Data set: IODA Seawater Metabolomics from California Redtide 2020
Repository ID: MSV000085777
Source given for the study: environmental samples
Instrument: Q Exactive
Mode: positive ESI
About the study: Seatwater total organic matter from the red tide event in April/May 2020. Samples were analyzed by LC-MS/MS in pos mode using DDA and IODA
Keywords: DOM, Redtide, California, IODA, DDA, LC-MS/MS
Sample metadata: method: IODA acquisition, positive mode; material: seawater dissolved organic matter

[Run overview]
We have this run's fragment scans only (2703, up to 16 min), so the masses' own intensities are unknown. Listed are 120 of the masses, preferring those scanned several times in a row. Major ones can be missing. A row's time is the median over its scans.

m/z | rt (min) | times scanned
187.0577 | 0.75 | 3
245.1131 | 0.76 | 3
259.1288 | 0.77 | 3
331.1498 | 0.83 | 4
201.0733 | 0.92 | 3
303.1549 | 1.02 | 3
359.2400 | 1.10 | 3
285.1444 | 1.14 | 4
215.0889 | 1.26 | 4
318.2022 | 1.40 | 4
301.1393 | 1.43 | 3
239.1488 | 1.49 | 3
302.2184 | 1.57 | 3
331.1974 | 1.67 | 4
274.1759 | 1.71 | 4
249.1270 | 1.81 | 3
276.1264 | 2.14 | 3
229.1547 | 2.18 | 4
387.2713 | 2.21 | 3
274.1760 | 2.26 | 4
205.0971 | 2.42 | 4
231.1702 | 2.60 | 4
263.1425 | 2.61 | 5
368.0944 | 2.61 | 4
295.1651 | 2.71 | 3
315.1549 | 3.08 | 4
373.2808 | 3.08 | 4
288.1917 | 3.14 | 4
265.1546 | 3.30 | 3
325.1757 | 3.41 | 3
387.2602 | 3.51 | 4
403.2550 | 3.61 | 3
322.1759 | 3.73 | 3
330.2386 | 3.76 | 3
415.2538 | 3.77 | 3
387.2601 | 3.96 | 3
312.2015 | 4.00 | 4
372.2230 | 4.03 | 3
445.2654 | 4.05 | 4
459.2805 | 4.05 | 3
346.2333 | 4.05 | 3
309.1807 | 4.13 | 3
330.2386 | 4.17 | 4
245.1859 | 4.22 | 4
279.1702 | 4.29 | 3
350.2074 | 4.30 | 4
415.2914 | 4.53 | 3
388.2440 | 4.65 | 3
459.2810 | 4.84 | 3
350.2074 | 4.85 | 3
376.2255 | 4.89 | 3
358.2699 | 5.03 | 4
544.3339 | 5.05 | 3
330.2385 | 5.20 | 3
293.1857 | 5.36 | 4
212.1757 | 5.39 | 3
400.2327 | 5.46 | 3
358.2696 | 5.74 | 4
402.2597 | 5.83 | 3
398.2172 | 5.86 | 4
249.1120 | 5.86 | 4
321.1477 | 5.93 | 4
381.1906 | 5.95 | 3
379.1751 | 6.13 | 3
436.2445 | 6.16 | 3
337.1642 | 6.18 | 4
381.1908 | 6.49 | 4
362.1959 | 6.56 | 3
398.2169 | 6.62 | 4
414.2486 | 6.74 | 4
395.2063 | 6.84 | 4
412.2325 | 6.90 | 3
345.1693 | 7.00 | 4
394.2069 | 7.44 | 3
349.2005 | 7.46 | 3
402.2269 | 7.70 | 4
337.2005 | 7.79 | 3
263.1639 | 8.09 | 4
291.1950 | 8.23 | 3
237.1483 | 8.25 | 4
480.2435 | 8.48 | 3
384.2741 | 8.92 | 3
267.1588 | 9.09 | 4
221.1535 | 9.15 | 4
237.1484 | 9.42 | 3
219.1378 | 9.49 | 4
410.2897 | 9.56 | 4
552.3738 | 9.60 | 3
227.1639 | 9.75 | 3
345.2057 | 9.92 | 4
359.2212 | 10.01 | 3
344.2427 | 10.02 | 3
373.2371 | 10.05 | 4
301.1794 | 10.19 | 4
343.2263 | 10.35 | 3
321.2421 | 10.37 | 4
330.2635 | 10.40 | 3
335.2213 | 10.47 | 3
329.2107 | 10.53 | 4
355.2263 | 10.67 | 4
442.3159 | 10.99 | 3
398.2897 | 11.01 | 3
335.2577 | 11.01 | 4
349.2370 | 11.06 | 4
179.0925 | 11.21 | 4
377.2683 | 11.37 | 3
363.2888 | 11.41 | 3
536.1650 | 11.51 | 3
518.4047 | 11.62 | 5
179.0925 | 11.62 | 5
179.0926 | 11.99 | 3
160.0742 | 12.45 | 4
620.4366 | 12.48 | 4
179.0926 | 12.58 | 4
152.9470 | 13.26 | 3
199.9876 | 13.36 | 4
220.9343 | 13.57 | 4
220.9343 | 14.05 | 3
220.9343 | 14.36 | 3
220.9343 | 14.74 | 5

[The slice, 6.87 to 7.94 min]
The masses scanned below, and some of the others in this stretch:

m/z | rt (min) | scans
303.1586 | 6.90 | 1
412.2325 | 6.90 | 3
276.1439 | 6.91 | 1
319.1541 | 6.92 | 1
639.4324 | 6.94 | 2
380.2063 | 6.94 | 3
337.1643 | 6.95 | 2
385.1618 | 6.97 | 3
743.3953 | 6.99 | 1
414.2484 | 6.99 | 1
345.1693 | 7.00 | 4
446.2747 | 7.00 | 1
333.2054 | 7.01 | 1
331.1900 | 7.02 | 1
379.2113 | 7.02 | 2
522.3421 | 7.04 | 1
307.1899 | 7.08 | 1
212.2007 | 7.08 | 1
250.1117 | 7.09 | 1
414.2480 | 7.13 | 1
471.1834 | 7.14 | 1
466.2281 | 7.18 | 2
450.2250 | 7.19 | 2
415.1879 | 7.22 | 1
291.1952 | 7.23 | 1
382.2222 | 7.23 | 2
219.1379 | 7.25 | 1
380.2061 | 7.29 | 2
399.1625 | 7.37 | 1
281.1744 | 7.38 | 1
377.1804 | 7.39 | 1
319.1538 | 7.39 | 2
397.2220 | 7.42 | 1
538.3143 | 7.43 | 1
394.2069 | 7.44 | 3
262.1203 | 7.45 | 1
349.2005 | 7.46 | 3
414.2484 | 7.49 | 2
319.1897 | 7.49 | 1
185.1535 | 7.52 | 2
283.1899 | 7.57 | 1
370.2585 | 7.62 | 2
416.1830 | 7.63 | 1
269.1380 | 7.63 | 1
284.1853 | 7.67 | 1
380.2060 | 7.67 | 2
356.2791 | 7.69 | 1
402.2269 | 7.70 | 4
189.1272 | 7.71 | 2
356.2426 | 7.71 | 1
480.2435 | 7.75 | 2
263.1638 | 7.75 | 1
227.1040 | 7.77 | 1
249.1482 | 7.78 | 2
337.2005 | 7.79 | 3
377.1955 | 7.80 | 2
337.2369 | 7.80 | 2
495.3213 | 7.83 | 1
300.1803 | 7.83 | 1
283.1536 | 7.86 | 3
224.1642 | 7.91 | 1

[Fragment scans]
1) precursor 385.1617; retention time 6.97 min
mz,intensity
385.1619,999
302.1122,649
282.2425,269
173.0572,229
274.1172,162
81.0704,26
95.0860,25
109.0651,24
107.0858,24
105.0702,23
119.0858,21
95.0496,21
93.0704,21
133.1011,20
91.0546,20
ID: Likely formula C20H26O6 ([M+Na]+, ion C20H26NaO6+). Estimated probability 0.95.
Fragment ions:
- 173.0572 = C9H10NaO2+
- 274.1172 = C14H19NaO4+•
- 302.1122 = C15H19NaO5+•
- 385.1619 = C20H26NaO6+ precursor
Ranked candidates for C20H26O6 [M+Na]+:
- Enmein, C=C1C(=O)C23CC1CCC2C12COC(O)C1C(C)(C)C(O)CC2OC3=O, p=6%
- Secoisolariciresinol, COc1cc(CC(CO)C(CO)Cc2ccc(O)c(OC)c2)ccc1O, p=4%
- not listed, p=90%

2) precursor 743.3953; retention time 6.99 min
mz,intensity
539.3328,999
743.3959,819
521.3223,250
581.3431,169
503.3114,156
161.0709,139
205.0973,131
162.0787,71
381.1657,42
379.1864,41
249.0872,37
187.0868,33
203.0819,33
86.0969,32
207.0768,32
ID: Mass differences fit C6H10O5 to 581.3431. Tentative formulas, best first: C36H59N2O14+, score 0.33. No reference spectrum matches.

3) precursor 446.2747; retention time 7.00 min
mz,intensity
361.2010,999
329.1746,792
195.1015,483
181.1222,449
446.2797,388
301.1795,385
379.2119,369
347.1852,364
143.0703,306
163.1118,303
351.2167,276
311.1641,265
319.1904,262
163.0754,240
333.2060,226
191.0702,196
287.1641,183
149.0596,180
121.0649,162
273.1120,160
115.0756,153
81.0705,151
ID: Likely formula C22H36O8 ([M+NH4]+, ion C22H40NO8+). Estimated probability 0.89.
Fragment ions:
- 81.0705 = C6H9+
- 115.0756 = C6H11O2+
- 121.0649 = C8H9O+
- 143.0703 = C7H11O3+
- 149.0596 = C9H9O2+
- 163.0754 = C10H11O2+
- 163.1118 = C11H15O+
- 181.1222 = C11H17O2+
- 191.0702 = C11H11O3+
- 195.1015 = C11H15O3+
- 301.1795 = C19H25O3+
- 319.1904 = C19H27O4+
- 329.1746 = C20H25O4+
- 333.2060 = C20H29O4+
- 347.1852 = C20H27O5+
- 351.2167 = C20H31O5+
- 361.2010 = C21H29O5+
- 379.2119 = C21H31O6+
- 446.2797 = C22H40NO8+ precursor

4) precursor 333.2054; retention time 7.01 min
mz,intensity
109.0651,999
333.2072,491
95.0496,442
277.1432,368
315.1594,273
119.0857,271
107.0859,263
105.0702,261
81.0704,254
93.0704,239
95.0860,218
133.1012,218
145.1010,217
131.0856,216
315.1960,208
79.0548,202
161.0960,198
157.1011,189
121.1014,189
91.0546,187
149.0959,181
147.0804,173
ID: Composition C20H29O4+; not identified further. Estimated probability 1.00.
Fragment ions:
- 79.0548 = C6H7+
- 81.0704 = C6H9+
- 91.0546 = C7H7+
- 93.0704 = C7H9+
- 95.0496 = C6H7O+
- 95.0860 = C7H11+
- 105.0702 = C8H9+
- 107.0859 = C8H11+
- 109.0651 = C7H9O+
- 119.0857 = C9H11+
- 147.0804 = C10H11O+
- 149.0959 = C10H13O+
- 157.1011 = C12H13+
- 161.0960 = C11H13O+
- 277.1432 = C16H21O4+ (C4H8 lost)
- 315.1960 = C20H27O3+ (H2O lost)
- 333.2072 = C20H29O4+ precursor

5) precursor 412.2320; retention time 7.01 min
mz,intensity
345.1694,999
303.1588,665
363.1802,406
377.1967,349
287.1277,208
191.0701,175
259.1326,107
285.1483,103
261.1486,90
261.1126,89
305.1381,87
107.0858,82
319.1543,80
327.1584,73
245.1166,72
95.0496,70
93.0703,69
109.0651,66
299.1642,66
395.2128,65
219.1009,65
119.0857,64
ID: Likely formula C21H30O7 ([M+NH4]+, ion C21H34NO7+). Estimated probability 0.95.
Fragment ions:
- 93.0703 = C7H9+
- 95.0496 = C6H7O+
- 107.0858 = C8H11+
- 109.0651 = C7H9O+
- 119.0857 = C9H11+
- 191.0701 = C11H11O3+
- 219.1009 = C13H15O3+
- 261.1486 = C16H21O3+
- 285.1483 = C18H21O3+
- 299.1642 = C19H23O3+
- 303.1588 = C18H23O4+
- 319.1543 = C18H23O5+
- 327.1584 = C20H23O4+
- 345.1694 = C20H25O5+
- 363.1802 = C20H27O6+
- 377.1967 = C21H29O6+ (H2O + NH3 lost)

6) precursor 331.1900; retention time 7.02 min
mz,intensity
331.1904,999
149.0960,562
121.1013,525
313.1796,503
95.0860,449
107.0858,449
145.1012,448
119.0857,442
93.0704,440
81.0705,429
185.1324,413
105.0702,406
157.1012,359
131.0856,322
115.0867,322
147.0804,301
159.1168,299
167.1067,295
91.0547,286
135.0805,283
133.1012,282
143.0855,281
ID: Composition C20H27O4+; not identified further. Estimated probability 0.99.
Fragment ions:
- 81.0705 = C6H9+
- 91.0547 = C7H7+
- 93.0704 = C7H9+
- 95.0860 = C7H11+
- 105.0702 = C8H9+
- 107.0858 = C8H11+
- 119.0857 = C9H11+
- 143.0855 = C11H11+
- 147.0804 = C10H11O+
- 149.0960 = C10H13O+
- 157.1012 = C12H13+
- 159.1168 = C12H15+
- 167.1067 = C10H15O2+
- 185.1324 = C14H17+
- 313.1796 = C20H25O3+ (H2O lost)
- 331.1904 = C20H27O4+ precursor

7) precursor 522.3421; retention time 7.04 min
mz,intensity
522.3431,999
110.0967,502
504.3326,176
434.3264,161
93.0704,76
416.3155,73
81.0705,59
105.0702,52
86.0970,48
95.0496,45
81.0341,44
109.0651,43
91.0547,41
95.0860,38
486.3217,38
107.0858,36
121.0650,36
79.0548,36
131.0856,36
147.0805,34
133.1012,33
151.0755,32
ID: Composition C29H48NO7+; not identified further. Estimated probability 0.99.
Fragment ions:
- 79.0548 = C6H7+
- 81.0341 = C5H5O+
- 81.0705 = C6H9+
- 86.0970 = C5H12N+
- 91.0547 = C7H7+
- 93.0704 = C7H9+
- 95.0496 = C6H7O+
- 95.0860 = C7H11+
- 105.0702 = C8H9+
- 107.0858 = C8H11+
- 109.0651 = C7H9O+
- 110.0967 = C7H12N+
- 121.0650 = C8H9O+
- 147.0805 = C10H11O+
- 151.0755 = C9H11O2+
- 416.3155 = C26H42NO3+
- 434.3264 = C26H44NO4+ (C3H4O3 lost)
- 486.3217 = C29H44NO5+ (2 H2O lost)
- 504.3326 = C29H46NO6+ (H2O lost)
- 522.3431 = C29H48NO7+ precursor

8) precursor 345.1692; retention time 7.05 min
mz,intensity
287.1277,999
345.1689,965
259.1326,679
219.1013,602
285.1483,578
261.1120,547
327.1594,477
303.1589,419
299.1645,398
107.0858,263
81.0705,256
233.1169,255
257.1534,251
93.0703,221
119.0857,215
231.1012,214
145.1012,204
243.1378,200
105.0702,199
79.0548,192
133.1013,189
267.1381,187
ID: Composition C20H25O5+; not identified further. Estimated probability 1.00.
Fragment ions:
- 79.0548 = C6H7+
- 81.0705 = C6H9+
- 93.0703 = C7H9+
- 105.0702 = C8H9+
- 107.0858 = C8H11+
- 119.0857 = C9H11+
- 219.1013 = C13H15O3+
- 231.1012 = C14H15O3+
- 233.1169 = C14H17O3+
- 243.1378 = C16H19O2+
- 257.1534 = C17H21O2+ (C3H4O3 lost)
- 259.1326 = C16H19O3+ (C4H6O2 lost)
- 261.1120 = C15H17O4+ (C5H8O lost)
- 267.1381 = C18H19O2+ (C2H6O3 lost)
- 285.1483 = C18H21O3+ (C2H4O2 lost)
- 287.1277 = C17H19O4+ (C3H6O lost)
- 299.1645 = C19H23O3+ (CH2O2 lost)
- 303.1589 = C18H23O4+ (C2H2O lost)
- 327.1594 = C20H23O4+ (H2O lost)
- 345.1689 = C20H25O5+ precursor

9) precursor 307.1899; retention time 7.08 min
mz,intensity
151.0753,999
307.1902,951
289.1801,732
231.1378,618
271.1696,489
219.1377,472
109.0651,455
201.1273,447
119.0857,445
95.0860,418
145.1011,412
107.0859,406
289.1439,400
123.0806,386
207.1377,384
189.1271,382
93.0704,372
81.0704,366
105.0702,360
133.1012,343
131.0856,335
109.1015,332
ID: Composition C18H27O4+; not identified further. Estimated probability 0.99.
Fragment ions:
- 81.0704 = C6H9+
- 93.0704 = C7H9+
- 95.0860 = C7H11+
- 105.0702 = C8H9+
- 107.0859 = C8H11+
- 109.0651 = C7H9O+
- 109.1015 = C8H13+
- 119.0857 = C9H11+
- 151.0753 = C9H11O2+
- 189.1271 = C13H17O+
- 201.1273 = C14H17O+
- 207.1377 = C13H19O2+
- 219.1377 = C14H19O2+ (C4H8O2 lost)
- 231.1378 = C15H19O2+ (C3H8O2 lost)
- 271.1696 = C18H23O2+ (2 H2O lost)
- 289.1801 = C18H25O3+ (H2O lost)
- 307.1902 = C18H27O4+ precursor
Ranked candidates for C18H26O4 [M+H]+:
- CC(C=CC1(O)C(C)=C(C(C)C)C(=O)CC1(C)C)=CC(=O)O, p=6%
- CC12CCC(O)C(C)(CO)C1CCc1cc(CO)c(O)cc12, p=6%
- not listed, p=88%

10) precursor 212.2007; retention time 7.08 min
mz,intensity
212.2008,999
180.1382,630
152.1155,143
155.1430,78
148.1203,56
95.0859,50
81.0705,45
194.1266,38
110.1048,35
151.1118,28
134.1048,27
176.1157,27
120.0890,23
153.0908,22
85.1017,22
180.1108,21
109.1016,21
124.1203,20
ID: Best ion formula, uncertain: C13H26NO+.

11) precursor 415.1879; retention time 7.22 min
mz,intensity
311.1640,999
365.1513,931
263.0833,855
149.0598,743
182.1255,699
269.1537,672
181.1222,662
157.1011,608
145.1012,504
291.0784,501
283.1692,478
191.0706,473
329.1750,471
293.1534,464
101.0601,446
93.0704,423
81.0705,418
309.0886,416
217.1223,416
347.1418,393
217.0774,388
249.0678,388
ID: Probably not a sample metabolite as such: calcium adduct ion, CaC18H33NO7+. Estimated probability 0.55.

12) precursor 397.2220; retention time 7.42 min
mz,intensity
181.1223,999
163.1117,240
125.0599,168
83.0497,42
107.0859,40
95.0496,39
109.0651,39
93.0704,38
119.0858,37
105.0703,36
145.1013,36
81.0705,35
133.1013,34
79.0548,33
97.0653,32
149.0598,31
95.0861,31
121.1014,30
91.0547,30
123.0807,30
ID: Best ion formula, uncertain: C21H33O7+. Estimated probability 0.77.
Fragment ions:
- 83.0497 = C5H7O+
- 107.0859 = C8H11+
- 125.0599 = C7H9O2+
- 163.1117 = C11H15O+
- 181.1223 = C11H17O2+

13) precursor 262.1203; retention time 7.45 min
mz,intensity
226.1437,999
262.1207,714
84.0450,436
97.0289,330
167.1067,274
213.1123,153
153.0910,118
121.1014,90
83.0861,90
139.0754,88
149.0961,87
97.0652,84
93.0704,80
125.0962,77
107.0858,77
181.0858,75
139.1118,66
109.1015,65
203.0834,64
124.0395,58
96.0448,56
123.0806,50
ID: Mass differences fit HCl to 226.1437. Fragments with one fitting formula: 149.0961 C10H13O+, 139.1118 C9H15O+, 125.0962 C8H13O+, 124.0395 C6H6NO2+, 109.1015 C8H13+, 107.0858 C8H11+, 97.0652 C6H9O+, 97.0289 C5H5O2+, 96.0448 C5H6NO+, 93.0704 C7H9+, 84.0450 C4H6NO+, 83.0861 C6H11+. Often a marker: 84.0450 (glutamate or glutamine fragment); isomers are possible. No confident formula. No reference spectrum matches.

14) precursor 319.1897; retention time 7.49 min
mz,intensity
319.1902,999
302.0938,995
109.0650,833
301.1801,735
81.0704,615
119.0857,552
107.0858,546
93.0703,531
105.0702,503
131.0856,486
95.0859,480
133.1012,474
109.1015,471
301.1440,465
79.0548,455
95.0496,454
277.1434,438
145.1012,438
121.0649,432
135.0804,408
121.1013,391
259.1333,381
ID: Likely formula C19H26O4 ([M+H]+, ion C19H27O4+). Estimated probability 0.75.
Fragment ions:
- 79.0548 = C6H7+
- 81.0704 = C6H9+
- 93.0703 = C7H9+
- 95.0496 = C6H7O+
- 95.0859 = C7H11+
- 105.0702 = C8H9+
- 107.0858 = C8H11+
- 109.0650 = C7H9O+
- 109.1015 = C8H13+
- 119.0857 = C9H11+
- 121.0649 = C8H9O+
- 259.1333 = C16H19O3+ (C3H8O lost)
- 277.1434 = C16H21O4+ (C3H6 lost)
- 301.1801 = C19H25O3+ (H2O lost)
- 319.1902 = C19H27O4+ precursor

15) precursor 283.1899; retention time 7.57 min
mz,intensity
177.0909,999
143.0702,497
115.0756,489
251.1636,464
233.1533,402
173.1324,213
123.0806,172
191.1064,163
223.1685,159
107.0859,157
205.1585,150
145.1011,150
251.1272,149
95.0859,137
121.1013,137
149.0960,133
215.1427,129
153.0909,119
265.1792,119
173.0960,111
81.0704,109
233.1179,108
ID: Composition C16H27O4+; not identified further. Estimated probability 0.94.
Fragment ions:
- 81.0704 = C6H9+
- 95.0859 = C7H11+
- 107.0859 = C8H11+
- 115.0756 = C6H11O2+
- 143.0702 = C7H11O3+
- 149.0960 = C10H13O+
- 153.0909 = C9H13O2+
- 173.1324 = C13H17+
- 205.1585 = C14H21O+ (C2H6O3 lost)
- 215.1427 = C15H19O+
- 223.1685 = C14H23O2+ (C2H4O2 lost)
- 233.1533 = C15H21O2+
- 251.1636 = C15H23O3+ (CH4O lost)
- 265.1792 = C16H25O3+ (H2O lost)

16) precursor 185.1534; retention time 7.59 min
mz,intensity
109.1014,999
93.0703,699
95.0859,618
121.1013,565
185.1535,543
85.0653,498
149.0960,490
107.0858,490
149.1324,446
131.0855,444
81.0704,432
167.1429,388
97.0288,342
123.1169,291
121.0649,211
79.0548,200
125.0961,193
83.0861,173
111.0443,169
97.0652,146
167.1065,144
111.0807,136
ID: Likely formula C11H20O2 ([M+H]+, ion C11H21O2+). Estimated probability 0.86.
Fragment ions:
- 79.0548 = C6H7+
- 81.0704 = C6H9+
- 83.0861 = C6H11+
- 85.0653 = C5H9O+
- 93.0703 = C7H9+
- 95.0859 = C7H11+ (C4H10O2 lost)
- 97.0652 = C6H9O+ (C5H12O lost)
- 107.0858 = C8H11+
- 109.1014 = C8H13+ (C3H8O2 lost)
- 111.0807 = C7H11O+ (C4H10O lost)
- 123.1169 = C9H15+ (C2H6O2 lost)
- 125.0961 = C8H13O+ (C3H8O lost)
- 149.1324 = C11H17+ (2 H2O lost)
- 167.1429 = C11H19O+ (H2O lost)
- 185.1535 = C11H21O2+ precursor

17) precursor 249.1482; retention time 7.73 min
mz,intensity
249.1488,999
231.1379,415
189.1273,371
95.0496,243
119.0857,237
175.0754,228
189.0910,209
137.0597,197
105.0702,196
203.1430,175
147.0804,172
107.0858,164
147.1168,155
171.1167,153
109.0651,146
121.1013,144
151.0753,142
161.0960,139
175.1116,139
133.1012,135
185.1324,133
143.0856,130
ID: Likely formula C15H20O3 ([M+H]+, ion C15H21O3+). Estimated probability 0.80. Likely class: Prenol lipids.
Fragment ions:
- 95.0496 = C6H7O+
- 105.0702 = C8H9+
- 107.0858 = C8H11+
- 109.0651 = C7H9O+
- 119.0857 = C9H11+
- 137.0597 = C8H9O2+
- 143.0856 = C11H11+
- 147.0804 = C10H11O+
- 147.1168 = C11H15+
- 151.0753 = C9H11O2+ (C6H10O lost)
- 161.0960 = C11H13O+ (C4H8O2 lost)
- 171.1167 = C13H15+ (C2H6O3 lost)
- 175.0754 = C11H11O2+ (C4H10O lost)
- 175.1116 = C12H15O+ (C3H6O2 lost)
- 185.1324 = C14H17+ (CH2O2 + H2O lost)
- 189.0910 = C12H13O2+ (C3H8O lost)
- 189.1273 = C13H17O+ (C2H4O2 lost)
- 203.1430 = C14H19O+ (CH2O2 lost)
- 231.1379 = C15H19O2+ (H2O lost)
- 249.1488 = C15H21O3+ precursor

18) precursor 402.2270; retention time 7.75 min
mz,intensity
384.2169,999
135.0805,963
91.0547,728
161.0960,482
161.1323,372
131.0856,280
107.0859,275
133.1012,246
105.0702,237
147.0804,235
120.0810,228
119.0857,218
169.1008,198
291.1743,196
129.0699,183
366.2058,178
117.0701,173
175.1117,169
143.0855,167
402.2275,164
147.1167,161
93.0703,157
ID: Composition C23H32NO5+; not identified further. Estimated probability 0.97.
Fragment ions:
- 91.0547 = C7H7+
- 93.0703 = C7H9+
- 105.0702 = C8H9+
- 107.0859 = C8H11+
- 117.0701 = C9H9+
- 119.0857 = C9H11+
- 120.0810 = C8H10N+
- 129.0699 = C10H9+
- 143.0855 = C11H11+
- 147.0804 = C10H11O+
- 147.1167 = C11H15+
- 161.0960 = C11H13O+
- 161.1323 = C12H17+
- 169.1008 = C13H13+
- 175.1117 = C12H15O+
- 291.1743 = C21H23O+
- 366.2058 = C23H28NO3+ (2 H2O lost)
- 384.2169 = C23H30NO4+ (H2O lost)
- 402.2275 = C23H32NO5+ precursor

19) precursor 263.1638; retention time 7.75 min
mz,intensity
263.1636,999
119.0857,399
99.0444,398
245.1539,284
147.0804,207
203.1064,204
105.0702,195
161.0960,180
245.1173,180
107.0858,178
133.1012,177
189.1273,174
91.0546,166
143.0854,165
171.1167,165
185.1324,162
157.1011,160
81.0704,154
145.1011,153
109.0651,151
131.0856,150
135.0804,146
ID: Composition C16H23O3+; not identified further. Estimated probability 1.00.
Fragment ions:
- 81.0704 = C6H9+
- 91.0546 = C7H7+
- 99.0444 = C5H7O2+
- 105.0702 = C8H9+
- 107.0858 = C8H11+
- 109.0651 = C7H9O+
- 119.0857 = C9H11+
- 143.0854 = C11H11+
- 147.0804 = C10H11O+
- 157.1011 = C12H13+
- 161.0960 = C11H13O+
- 171.1167 = C13H15+ (C3H8O3 lost)
- 185.1324 = C14H17+ (C2H6O3 lost)
- 189.1273 = C13H17O+ (C3H6O2 lost)
- 203.1064 = C13H15O2+ (C3H8O lost)
- 245.1539 = C16H21O2+ (H2O lost)
- 263.1636 = C16H23O3+ precursor

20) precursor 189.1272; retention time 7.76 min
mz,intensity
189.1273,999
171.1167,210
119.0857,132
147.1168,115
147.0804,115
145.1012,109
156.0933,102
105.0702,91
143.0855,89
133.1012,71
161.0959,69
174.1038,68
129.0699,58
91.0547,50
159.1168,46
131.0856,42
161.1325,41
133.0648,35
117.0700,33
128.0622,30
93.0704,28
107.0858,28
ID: Composition C13H17O+; not identified further. Estimated probability 1.00.
Fragment ions:
- 91.0547 = C7H7+ (C6H10O lost)
- 93.0704 = C7H9+ (C6H8O lost)
- 105.0702 = C8H9+ (C5H8O lost)
- 107.0858 = C8H11+ (C5H6O lost)
- 117.0700 = C9H9+ (C4H8O lost)
- 119.0857 = C9H11+ (C4H6O lost)
- 128.0622 = C10H8+•
- 129.0699 = C10H9+ (C3H8O lost)
- 133.0648 = C9H9O+ (C4H8 lost)
- 143.0855 = C11H11+ (C2H6O lost)
- 147.0804 = C10H11O+ (C3H6 lost)
- 147.1168 = C11H15+ (C2H2O lost)
- 156.0933 = C12H12+•
- 159.1168 = C12H15+ (CH2O lost)
- 161.0959 = C11H13O+ (C2H4 lost)
- 161.1325 = C12H17+ (CO lost)
- 171.1167 = C13H15+ (H2O lost)
- 174.1038 = C12H14O+•
- 189.1273 = C13H17O+ precursor

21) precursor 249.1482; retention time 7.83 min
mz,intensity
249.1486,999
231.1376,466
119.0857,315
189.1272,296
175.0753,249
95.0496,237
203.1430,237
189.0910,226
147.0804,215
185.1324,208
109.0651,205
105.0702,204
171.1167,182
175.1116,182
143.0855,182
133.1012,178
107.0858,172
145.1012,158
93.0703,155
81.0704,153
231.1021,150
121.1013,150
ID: Composition C15H21O3+; not identified further. Estimated probability 1.00.
Fragment ions:
- 81.0704 = C6H9+
- 93.0703 = C7H9+
- 95.0496 = C6H7O+
- 105.0702 = C8H9+
- 107.0858 = C8H11+
- 109.0651 = C7H9O+
- 119.0857 = C9H11+
- 143.0855 = C11H11+
- 147.0804 = C10H11O+
- 171.1167 = C13H15+ (C2H6O3 lost)
- 175.0753 = C11H11O2+ (C4H10O lost)
- 175.1116 = C12H15O+ (C3H6O2 lost)
- 185.1324 = C14H17+ (CH2O2 + H2O lost)
- 189.0910 = C12H13O2+ (C3H8O lost)
- 189.1272 = C13H17O+ (C2H4O2 lost)
- 203.1430 = C14H19O+ (CH2O2 lost)
- 231.1376 = C15H19O2+ (H2O lost)
- 249.1486 = C15H21O3+ precursor

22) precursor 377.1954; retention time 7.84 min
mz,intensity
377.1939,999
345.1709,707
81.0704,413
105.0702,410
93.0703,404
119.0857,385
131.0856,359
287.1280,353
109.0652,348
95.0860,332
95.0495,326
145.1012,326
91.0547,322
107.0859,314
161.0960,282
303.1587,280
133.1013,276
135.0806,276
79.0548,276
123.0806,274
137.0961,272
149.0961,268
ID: Composition C21H29O6+; not identified further. Estimated probability 0.99.
Fragment ions:
- 79.0548 = C6H7+
- 81.0704 = C6H9+
- 91.0547 = C7H7+
- 93.0703 = C7H9+
- 95.0495 = C6H7O+
- 95.0860 = C7H11+
- 105.0702 = C8H9+
- 107.0859 = C8H11+
- 109.0652 = C7H9O+
- 119.0857 = C9H11+
- 137.0961 = C9H13O+
- 149.0961 = C10H13O+
- 161.0960 = C11H13O+
- 287.1280 = C17H19O4+ (C4H10O2 lost)
- 303.1587 = C18H23O4+ (C3H6O2 lost)
- 345.1709 = C20H25O5+ (CH4O lost)
- 377.1939 = C21H29O6+ precursor

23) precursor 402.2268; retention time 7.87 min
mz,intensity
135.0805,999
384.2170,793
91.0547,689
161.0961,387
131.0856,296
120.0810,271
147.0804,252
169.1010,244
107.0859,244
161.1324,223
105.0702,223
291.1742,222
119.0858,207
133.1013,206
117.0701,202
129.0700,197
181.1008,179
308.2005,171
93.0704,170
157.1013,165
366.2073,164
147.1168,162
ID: Composition C23H32NO5+; not identified further. Estimated probability 0.97.
Fragment ions:
- 91.0547 = C7H7+
- 93.0704 = C7H9+
- 105.0702 = C8H9+
- 107.0859 = C8H11+
- 117.0701 = C9H9+
- 119.0858 = C9H11+
- 120.0810 = C8H10N+
- 129.0700 = C10H9+
- 147.0804 = C10H11O+
- 147.1168 = C11H15+
- 157.1013 = C12H13+
- 161.0961 = C11H13O+
- 161.1324 = C12H17+
- 169.1010 = C13H13+
- 181.1008 = C14H13+
- 291.1742 = C21H23O+
- 308.2005 = C21H26NO+ (C2H6O4 lost)
- 366.2073 = C23H28NO3+ (2 H2O lost)
- 384.2170 = C23H30NO4+ (H2O lost)

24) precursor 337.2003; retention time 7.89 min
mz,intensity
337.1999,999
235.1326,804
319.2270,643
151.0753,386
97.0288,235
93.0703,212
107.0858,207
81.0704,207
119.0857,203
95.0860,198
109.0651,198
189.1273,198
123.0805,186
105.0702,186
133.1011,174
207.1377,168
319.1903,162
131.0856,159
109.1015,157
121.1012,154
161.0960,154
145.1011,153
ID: Composition C19H29O5+; not identified further. Estimated probability 1.00.
Fragment ions:
- 81.0704 = C6H9+
- 93.0703 = C7H9+
- 95.0860 = C7H11+
- 97.0288 = C5H5O2+
- 105.0702 = C8H9+
- 107.0858 = C8H11+
- 109.0651 = C7H9O+
- 109.1015 = C8H13+
- 119.0857 = C9H11+
- 151.0753 = C9H11O2+
- 161.0960 = C11H13O+
- 189.1273 = C13H17O+
- 207.1377 = C13H19O2+
- 235.1326 = C14H19O3+
- 319.1903 = C19H27O4+ (H2O lost)
- 337.1999 = C19H29O5+ precursor

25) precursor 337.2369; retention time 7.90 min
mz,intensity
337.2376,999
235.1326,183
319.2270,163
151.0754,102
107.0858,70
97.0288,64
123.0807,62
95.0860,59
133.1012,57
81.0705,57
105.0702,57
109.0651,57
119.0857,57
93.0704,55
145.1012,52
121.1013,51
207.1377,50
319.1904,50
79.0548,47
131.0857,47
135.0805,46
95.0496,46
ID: Composition C20H33O4+; not identified further. Estimated probability 0.98.
Fragment ions:
- 79.0548 = C6H7+
- 81.0705 = C6H9+
- 93.0704 = C7H9+
- 95.0496 = C6H7O+
- 95.0860 = C7H11+
- 97.0288 = C5H5O2+
- 105.0702 = C8H9+
- 107.0858 = C8H11+
- 109.0651 = C7H9O+
- 119.0857 = C9H11+
- 151.0754 = C9H11O2+
- 207.1377 = C13H19O2+
- 235.1326 = C14H19O3+
- 319.2270 = C20H31O3+ (H2O lost)
- 337.2376 = C20H33O4+ precursor

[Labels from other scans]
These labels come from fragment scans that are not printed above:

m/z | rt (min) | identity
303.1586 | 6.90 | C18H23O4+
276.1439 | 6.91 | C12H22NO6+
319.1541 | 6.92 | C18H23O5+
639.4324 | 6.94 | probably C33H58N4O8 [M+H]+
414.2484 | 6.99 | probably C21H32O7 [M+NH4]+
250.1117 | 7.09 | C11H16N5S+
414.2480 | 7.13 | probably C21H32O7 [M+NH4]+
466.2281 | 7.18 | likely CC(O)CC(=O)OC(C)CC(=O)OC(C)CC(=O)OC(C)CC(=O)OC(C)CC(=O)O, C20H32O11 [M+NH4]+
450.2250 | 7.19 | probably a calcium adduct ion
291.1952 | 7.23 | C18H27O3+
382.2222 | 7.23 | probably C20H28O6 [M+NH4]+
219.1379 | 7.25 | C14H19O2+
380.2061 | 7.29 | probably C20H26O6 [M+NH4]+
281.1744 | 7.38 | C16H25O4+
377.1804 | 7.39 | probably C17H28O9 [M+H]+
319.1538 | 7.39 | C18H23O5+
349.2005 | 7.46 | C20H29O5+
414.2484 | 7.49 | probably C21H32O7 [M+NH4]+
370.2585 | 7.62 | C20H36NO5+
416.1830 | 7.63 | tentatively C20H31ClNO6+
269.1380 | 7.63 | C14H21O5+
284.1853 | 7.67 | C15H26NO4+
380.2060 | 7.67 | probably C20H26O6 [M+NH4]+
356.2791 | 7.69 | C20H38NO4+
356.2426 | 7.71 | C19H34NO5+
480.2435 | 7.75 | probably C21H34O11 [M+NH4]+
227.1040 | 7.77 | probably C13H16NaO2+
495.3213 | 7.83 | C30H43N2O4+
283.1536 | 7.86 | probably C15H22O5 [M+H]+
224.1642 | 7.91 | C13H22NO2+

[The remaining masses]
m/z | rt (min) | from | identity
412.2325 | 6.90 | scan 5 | probably C21H30O7 [M+NH4]+
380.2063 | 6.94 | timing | probably [M+NH4]+ of the molecule that gives 385.1618 (C20H26O6)
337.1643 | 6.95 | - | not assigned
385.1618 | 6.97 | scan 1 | probably C20H26O6 [M+Na]+
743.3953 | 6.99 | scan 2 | not assigned
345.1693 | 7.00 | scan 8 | C20H25O5+
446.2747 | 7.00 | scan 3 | probably C22H36O8 [M+NH4]+
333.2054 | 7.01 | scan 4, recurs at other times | C20H29O4+ (perhaps background, or a peak's tail)
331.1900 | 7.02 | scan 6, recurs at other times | C20H27O4+ (perhaps background, or a peak's tail)
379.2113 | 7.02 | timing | probably [M+H-H2O]+ of the molecule that gives 414.2484 (C21H32O7)
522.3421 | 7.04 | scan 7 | C29H48NO7+
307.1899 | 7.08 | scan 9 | C18H27O4+
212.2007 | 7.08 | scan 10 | tentatively C13H26NO+
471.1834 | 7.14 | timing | probably [M+Na]+ of the molecule that gives 466.2281 (C20H32O11)
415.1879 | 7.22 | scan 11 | probably a calcium adduct ion
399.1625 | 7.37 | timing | probably [M+Na]+ of the molecule that gives 377.1804 (C17H28O9)
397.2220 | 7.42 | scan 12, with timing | probably [M+H]+ of the molecule that gives 414.2484 (C21H32O7)
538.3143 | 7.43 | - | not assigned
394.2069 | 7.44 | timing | probably [M+NH4]+ of the molecule that gives 377.1804 (C17H28O9)
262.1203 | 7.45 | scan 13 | not assigned
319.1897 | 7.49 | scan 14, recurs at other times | probably C19H26O4 [M+H]+ (perhaps background, or a peak's tail)
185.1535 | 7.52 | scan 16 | probably C11H20O2 [M+H]+
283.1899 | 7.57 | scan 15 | C16H27O4+
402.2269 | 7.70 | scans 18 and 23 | C23H32NO5+
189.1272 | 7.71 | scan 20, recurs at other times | C13H17O+ (perhaps background, or a peak's tail)
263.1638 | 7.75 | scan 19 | C16H23O3+
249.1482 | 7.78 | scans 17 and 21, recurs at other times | probably C15H20O3 [M+H]+ (perhaps background, or a peak's tail)
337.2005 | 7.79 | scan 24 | C19H29O5+
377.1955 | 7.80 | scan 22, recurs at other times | C21H29O6+ (perhaps background, or a peak's tail)
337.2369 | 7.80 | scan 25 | C20H33O4+
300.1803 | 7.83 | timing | probably [M+NH4]+ of the molecule that gives 283.1536 (C15H22O5)

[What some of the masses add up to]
- At 6.97 min, 2 masses probably come from one molecule, C20H26O6: 385.1618 [M+Na]+ and 380.2063 [M+NH4]+.
- At 6.99 min, 2 masses probably come from one molecule, C21H32O7: 414.2484 [M+NH4]+ and 379.2113 [M+H-H2O]+.
- At 7.18 min, 2 masses probably come from one molecule, likely CC(O)CC(=O)OC(C)CC(=O)OC(C)CC(=O)OC(C)CC(=O)OC(C)CC(=O)O (C20H32O11): 466.2281 [M+NH4]+ and 471.1834 [M+Na]+.
- At 7.39 min, 3 masses probably come from one molecule, C17H28O9: 377.1804 [M+H]+, 399.1625 [M+Na]+ and 394.2069 [M+NH4]+.
- At 7.49 min, 2 masses probably come from one molecule, C21H32O7: 414.2484 [M+NH4]+ and 397.2220 [M+H]+.
- At 7.86 min, 2 masses probably come from one molecule, C15H22O5: 283.1536 [M+H]+ and 300.1803 [M+NH4]+.